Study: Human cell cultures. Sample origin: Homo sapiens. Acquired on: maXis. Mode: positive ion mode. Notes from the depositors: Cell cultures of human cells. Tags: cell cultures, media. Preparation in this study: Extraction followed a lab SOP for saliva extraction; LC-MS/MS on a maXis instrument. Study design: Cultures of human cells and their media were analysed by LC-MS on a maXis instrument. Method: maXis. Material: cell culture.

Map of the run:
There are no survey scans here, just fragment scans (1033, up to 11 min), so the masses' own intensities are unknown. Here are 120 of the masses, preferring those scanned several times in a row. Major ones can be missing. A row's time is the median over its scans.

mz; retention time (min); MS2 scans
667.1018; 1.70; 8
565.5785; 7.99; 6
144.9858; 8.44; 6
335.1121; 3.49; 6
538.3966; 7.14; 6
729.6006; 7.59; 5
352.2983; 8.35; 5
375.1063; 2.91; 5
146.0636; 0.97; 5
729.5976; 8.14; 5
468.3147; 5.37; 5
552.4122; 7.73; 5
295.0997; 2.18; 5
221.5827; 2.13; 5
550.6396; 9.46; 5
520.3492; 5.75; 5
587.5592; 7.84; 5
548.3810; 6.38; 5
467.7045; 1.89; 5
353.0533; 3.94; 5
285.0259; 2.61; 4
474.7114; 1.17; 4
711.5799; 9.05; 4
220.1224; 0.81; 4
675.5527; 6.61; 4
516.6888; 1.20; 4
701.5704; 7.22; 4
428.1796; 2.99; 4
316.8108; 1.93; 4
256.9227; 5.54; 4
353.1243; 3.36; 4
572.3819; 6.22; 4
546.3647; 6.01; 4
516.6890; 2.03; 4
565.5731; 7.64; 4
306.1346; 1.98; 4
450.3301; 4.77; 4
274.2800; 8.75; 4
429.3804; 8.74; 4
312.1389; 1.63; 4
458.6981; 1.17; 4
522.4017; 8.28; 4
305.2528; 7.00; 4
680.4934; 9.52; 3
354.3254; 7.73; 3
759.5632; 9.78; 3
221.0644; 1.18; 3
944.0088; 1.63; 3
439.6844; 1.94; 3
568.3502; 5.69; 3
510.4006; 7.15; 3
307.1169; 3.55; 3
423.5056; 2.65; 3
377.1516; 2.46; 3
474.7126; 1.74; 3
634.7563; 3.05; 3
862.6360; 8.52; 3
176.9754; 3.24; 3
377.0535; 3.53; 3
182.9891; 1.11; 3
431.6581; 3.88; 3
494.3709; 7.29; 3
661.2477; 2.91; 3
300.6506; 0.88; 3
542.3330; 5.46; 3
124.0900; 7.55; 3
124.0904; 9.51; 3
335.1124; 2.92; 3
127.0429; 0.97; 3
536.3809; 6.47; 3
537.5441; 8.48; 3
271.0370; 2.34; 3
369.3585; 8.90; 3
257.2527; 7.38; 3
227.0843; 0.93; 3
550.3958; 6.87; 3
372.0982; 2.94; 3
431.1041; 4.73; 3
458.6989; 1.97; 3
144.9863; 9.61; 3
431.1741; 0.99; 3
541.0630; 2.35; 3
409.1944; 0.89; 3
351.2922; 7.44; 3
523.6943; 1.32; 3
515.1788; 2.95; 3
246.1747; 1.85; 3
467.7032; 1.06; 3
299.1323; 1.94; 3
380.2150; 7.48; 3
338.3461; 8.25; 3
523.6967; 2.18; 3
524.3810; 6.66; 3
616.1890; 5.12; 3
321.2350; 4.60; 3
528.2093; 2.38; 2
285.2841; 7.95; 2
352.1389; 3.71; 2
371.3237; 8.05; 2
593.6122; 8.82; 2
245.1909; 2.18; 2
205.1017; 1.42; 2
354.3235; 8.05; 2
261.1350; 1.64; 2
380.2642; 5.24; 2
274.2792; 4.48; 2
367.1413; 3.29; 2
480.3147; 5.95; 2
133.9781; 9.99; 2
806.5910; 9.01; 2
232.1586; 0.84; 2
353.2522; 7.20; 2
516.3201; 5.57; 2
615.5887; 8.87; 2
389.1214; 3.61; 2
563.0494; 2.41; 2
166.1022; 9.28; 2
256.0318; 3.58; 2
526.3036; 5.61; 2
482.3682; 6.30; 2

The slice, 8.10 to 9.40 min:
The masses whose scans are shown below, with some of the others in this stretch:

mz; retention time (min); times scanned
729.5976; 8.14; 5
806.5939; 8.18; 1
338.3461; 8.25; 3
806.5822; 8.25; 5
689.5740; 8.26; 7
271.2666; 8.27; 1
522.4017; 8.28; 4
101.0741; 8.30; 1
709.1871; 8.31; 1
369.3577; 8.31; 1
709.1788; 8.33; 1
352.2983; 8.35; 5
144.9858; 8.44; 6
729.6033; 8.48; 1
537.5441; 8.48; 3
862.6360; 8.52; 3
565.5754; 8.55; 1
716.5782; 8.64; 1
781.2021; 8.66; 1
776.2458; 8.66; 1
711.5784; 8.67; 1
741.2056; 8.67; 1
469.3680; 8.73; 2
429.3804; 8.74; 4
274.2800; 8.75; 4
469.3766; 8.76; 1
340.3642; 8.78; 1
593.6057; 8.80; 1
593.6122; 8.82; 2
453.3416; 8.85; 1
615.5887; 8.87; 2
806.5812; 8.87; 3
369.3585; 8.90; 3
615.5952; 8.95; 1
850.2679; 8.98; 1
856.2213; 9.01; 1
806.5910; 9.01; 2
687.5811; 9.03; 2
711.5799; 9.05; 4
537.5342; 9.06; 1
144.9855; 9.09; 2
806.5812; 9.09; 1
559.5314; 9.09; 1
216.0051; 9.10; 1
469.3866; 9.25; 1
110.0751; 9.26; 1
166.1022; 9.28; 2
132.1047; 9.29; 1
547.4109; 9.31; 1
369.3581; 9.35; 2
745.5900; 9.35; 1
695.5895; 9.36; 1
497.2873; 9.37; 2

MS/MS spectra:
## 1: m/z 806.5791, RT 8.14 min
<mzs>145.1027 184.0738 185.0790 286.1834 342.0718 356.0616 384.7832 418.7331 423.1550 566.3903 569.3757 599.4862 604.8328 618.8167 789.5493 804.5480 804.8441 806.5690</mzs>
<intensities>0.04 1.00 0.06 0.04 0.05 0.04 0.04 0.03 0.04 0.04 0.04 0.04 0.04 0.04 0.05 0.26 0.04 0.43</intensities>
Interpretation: Ion formula probably C46H81NO8P+. (p = 0.59)

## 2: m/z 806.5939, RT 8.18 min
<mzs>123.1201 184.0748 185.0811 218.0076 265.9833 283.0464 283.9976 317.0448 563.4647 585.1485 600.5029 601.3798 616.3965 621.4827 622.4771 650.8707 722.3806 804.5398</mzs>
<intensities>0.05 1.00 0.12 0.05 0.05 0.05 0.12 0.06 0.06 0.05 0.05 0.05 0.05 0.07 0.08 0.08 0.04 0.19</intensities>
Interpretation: Ion formula probably C45H86KNO6P+. Another ion of the same compound would help confirm this. (p = 0.81)

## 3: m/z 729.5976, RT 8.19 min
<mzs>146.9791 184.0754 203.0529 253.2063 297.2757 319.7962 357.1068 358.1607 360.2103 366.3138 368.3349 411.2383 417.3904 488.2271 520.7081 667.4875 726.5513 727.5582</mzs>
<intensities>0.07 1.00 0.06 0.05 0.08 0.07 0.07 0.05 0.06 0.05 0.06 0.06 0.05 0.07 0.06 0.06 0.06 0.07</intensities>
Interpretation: Ion C41H82N2O6P+, likely [M+H]+ of C41H81N2O6P; structure open. (p = 0.76)

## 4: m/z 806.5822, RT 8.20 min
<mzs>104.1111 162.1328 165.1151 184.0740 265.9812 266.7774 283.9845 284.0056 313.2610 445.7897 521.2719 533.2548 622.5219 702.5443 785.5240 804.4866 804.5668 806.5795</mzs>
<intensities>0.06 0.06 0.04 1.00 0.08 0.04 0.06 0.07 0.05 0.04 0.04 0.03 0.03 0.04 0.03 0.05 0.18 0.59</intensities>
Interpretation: A weak lead: PC 38:6, C46H80NO8P, [M+H]+. A better scan would help confirm this. (p = 0.66)

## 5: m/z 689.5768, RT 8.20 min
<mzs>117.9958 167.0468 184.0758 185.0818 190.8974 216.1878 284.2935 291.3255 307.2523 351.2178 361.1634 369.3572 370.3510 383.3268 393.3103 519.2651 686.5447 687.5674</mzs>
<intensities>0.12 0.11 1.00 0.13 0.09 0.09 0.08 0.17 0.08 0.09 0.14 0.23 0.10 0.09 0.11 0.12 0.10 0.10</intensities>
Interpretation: Tentative formulas, best first: C38H77N2O8+, score 0.12.

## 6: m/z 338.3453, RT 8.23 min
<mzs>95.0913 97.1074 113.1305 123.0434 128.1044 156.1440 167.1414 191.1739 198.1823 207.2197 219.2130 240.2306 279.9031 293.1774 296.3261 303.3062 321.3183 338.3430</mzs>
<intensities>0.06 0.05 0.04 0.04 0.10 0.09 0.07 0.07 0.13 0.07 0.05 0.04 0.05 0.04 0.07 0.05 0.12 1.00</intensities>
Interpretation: Ion formula probably C22H44NO+. A better scan would help confirm this.

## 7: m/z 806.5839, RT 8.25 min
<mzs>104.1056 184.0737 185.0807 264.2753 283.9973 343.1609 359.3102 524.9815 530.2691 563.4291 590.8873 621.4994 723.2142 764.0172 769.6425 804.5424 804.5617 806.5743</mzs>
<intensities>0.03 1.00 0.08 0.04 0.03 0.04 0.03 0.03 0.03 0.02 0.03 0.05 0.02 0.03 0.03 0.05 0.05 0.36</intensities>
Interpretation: Ion formula probably C46H81NO8P+. A better scan would help confirm this. (p = 0.76)

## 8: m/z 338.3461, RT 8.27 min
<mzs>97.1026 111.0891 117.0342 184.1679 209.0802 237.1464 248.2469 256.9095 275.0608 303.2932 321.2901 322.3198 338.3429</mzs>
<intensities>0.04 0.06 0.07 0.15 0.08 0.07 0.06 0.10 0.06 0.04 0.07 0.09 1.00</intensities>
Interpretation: Ion formula probably C22H44NO+. A better scan would help confirm this.

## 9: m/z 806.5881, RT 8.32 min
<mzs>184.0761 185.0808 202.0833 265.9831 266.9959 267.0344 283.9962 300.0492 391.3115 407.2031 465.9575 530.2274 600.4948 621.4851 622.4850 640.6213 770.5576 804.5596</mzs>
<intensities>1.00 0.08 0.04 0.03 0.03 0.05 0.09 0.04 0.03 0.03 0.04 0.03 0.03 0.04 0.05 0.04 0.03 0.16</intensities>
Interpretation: Ion formula probably C45H86KNO6P+. Another ion of the same compound would help confirm this. (p = 0.72)

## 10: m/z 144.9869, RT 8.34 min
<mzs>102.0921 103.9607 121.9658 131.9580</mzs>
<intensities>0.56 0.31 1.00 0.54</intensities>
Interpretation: Reads as inorganic or metal-containing ion. A better scan would help confirm this. (p = 0.77)

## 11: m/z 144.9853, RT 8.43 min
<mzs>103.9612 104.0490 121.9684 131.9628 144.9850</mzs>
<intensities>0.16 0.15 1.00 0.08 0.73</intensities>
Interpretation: Ion formula probably C5H2N2NaS+. Some main peaks are unassigned, so the spectrum may be mixed.

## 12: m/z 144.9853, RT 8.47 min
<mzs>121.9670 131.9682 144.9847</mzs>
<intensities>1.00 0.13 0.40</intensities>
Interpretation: Ion formula probably C5H2N2NaS+. A better scan would help confirm this. Some main peaks are unassigned, so the spectrum may be mixed.

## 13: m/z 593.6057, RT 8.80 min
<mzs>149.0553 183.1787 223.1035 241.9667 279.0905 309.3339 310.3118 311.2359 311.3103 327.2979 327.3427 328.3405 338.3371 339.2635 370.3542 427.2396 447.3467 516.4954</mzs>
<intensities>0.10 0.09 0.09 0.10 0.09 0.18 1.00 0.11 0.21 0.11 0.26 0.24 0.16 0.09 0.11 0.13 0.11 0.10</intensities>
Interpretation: Ion formula probably C38H77N2O2+.

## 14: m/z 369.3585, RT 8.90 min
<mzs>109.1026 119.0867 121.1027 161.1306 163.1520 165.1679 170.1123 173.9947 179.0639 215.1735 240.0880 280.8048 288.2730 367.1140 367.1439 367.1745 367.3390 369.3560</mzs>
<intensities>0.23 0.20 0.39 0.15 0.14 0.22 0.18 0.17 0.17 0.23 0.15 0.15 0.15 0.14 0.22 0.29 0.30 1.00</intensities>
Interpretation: Low-mass fragments fit 121.1027 C9H13+, 109.1026 C8H13+.

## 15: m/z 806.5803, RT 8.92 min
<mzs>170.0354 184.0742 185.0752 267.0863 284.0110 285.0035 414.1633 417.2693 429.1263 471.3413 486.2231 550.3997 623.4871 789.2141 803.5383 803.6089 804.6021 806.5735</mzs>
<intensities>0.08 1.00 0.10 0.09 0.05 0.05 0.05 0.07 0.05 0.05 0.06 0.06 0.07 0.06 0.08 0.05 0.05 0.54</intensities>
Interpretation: Ion C46H81NO8P+, likely [M+H]+ of C46H80NO8P; structure open. (p = 0.76)

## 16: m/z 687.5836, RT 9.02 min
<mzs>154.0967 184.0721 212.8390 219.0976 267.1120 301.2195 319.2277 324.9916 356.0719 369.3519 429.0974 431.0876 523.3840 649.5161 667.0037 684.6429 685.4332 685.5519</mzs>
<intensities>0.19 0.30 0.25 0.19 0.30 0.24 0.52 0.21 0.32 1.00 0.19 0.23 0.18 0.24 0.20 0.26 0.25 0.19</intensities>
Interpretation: No confident match or formula.

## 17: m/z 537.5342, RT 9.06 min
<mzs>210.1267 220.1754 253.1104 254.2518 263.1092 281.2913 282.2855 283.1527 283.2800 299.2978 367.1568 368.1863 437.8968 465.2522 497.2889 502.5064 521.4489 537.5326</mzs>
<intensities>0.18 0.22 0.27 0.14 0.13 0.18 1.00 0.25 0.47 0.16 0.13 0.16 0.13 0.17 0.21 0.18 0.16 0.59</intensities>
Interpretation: Ion formula probably C34H69N2O2+. A better scan would help confirm this. Some main peaks are unassigned, so the spectrum may be mixed.

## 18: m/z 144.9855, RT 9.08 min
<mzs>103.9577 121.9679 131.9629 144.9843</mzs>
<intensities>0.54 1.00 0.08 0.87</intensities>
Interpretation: Ion formula probably C5H2N2NaS+. A better scan would help confirm this. Some main peaks are unassigned, so the spectrum may be mixed.

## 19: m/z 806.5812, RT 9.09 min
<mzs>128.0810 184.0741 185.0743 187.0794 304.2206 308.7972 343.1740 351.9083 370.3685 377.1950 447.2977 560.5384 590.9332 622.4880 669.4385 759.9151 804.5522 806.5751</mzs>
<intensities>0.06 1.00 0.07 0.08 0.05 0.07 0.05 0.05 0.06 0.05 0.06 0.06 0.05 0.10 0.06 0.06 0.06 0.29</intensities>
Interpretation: A weak lead: PC 38:6, C46H80NO8P, [M+H]+. A better scan would help confirm this. (p = 0.66)

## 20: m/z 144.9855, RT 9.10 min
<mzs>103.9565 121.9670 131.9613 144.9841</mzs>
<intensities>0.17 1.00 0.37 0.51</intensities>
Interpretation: Reads as chromium adduct ion (CrC2H7NO3+). (p = 0.86)

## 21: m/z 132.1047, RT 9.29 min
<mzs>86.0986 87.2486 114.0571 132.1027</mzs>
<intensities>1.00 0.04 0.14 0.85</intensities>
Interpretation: Ion C6H14NO2+, likely [M+H]+ of C6H13NO2; structure open. (p = 0.89)

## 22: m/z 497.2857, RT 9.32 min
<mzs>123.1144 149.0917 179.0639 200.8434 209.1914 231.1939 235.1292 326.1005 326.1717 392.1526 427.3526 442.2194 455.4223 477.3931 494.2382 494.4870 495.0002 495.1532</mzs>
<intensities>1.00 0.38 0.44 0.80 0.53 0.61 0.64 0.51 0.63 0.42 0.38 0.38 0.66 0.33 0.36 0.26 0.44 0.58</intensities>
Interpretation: Ion formula probably C28H43NaO4P+. Another ion of the same compound would help confirm this.

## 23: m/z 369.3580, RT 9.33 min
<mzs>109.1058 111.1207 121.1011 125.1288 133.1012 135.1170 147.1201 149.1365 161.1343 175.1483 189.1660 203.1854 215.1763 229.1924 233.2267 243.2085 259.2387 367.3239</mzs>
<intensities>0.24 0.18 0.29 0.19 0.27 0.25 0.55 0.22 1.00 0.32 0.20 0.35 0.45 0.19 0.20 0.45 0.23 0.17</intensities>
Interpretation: Ion formula probably C27H45+. A better scan would help confirm this.

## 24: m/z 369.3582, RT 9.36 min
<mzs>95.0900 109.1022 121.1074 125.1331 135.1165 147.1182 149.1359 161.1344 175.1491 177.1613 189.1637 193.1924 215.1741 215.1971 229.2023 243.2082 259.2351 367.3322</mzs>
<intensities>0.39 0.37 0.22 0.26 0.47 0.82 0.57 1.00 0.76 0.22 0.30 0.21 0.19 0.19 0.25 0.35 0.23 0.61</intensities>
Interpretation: Ion formula probably C27H45+. A better scan would help confirm this.

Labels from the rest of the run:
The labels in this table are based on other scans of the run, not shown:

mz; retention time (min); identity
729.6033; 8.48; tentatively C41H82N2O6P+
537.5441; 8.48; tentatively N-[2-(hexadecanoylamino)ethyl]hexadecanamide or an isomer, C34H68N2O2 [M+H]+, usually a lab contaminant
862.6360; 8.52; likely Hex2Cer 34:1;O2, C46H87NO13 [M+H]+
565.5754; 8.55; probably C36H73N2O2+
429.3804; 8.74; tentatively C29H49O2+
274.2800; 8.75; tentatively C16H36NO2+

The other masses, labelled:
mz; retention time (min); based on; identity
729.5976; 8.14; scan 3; probably C41H81N2O6P [M+H]+
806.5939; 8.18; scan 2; tentatively C45H86KNO6P+
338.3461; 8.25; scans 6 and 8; tentatively C22H44NO+
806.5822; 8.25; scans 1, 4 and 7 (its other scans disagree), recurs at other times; tentatively PC 38:6, C46H80NO8P [M+H]+ (perhaps background, or a peak's tail)
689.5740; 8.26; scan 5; unknown
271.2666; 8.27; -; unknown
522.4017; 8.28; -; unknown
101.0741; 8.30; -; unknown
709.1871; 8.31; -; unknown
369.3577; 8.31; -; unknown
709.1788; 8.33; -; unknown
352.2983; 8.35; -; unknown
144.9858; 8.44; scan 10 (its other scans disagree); probably an inorganic or metal-containing ion
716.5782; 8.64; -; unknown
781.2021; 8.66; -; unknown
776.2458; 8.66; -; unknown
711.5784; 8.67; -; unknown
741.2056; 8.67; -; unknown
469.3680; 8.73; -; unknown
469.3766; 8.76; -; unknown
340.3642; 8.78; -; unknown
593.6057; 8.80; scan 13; tentatively C38H77N2O2+
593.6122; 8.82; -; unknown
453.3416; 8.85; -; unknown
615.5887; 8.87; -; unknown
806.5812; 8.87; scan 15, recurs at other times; probably C46H80NO8P [M+H]+ (perhaps background, or a peak's tail)
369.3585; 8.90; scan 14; unknown
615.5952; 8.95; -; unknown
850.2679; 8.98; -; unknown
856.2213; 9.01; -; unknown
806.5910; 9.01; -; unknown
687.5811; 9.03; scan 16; unknown
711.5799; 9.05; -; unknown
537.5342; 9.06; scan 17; tentatively C34H69N2O2+ (the spectrum may be mixed)
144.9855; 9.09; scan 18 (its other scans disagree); tentatively C5H2N2NaS+ (the spectrum may be mixed)
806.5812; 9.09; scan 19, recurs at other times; tentatively PC 38:6, C46H80NO8P [M+H]+ (perhaps background, or a peak's tail)
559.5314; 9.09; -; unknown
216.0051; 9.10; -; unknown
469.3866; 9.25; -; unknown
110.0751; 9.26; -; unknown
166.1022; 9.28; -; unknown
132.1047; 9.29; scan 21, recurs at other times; probably C6H13NO2 [M+H]+ (perhaps background, or a peak's tail)
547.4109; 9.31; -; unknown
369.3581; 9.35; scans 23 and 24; tentatively C27H45+
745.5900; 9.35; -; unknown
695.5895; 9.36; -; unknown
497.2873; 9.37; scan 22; tentatively C28H43NaO4P+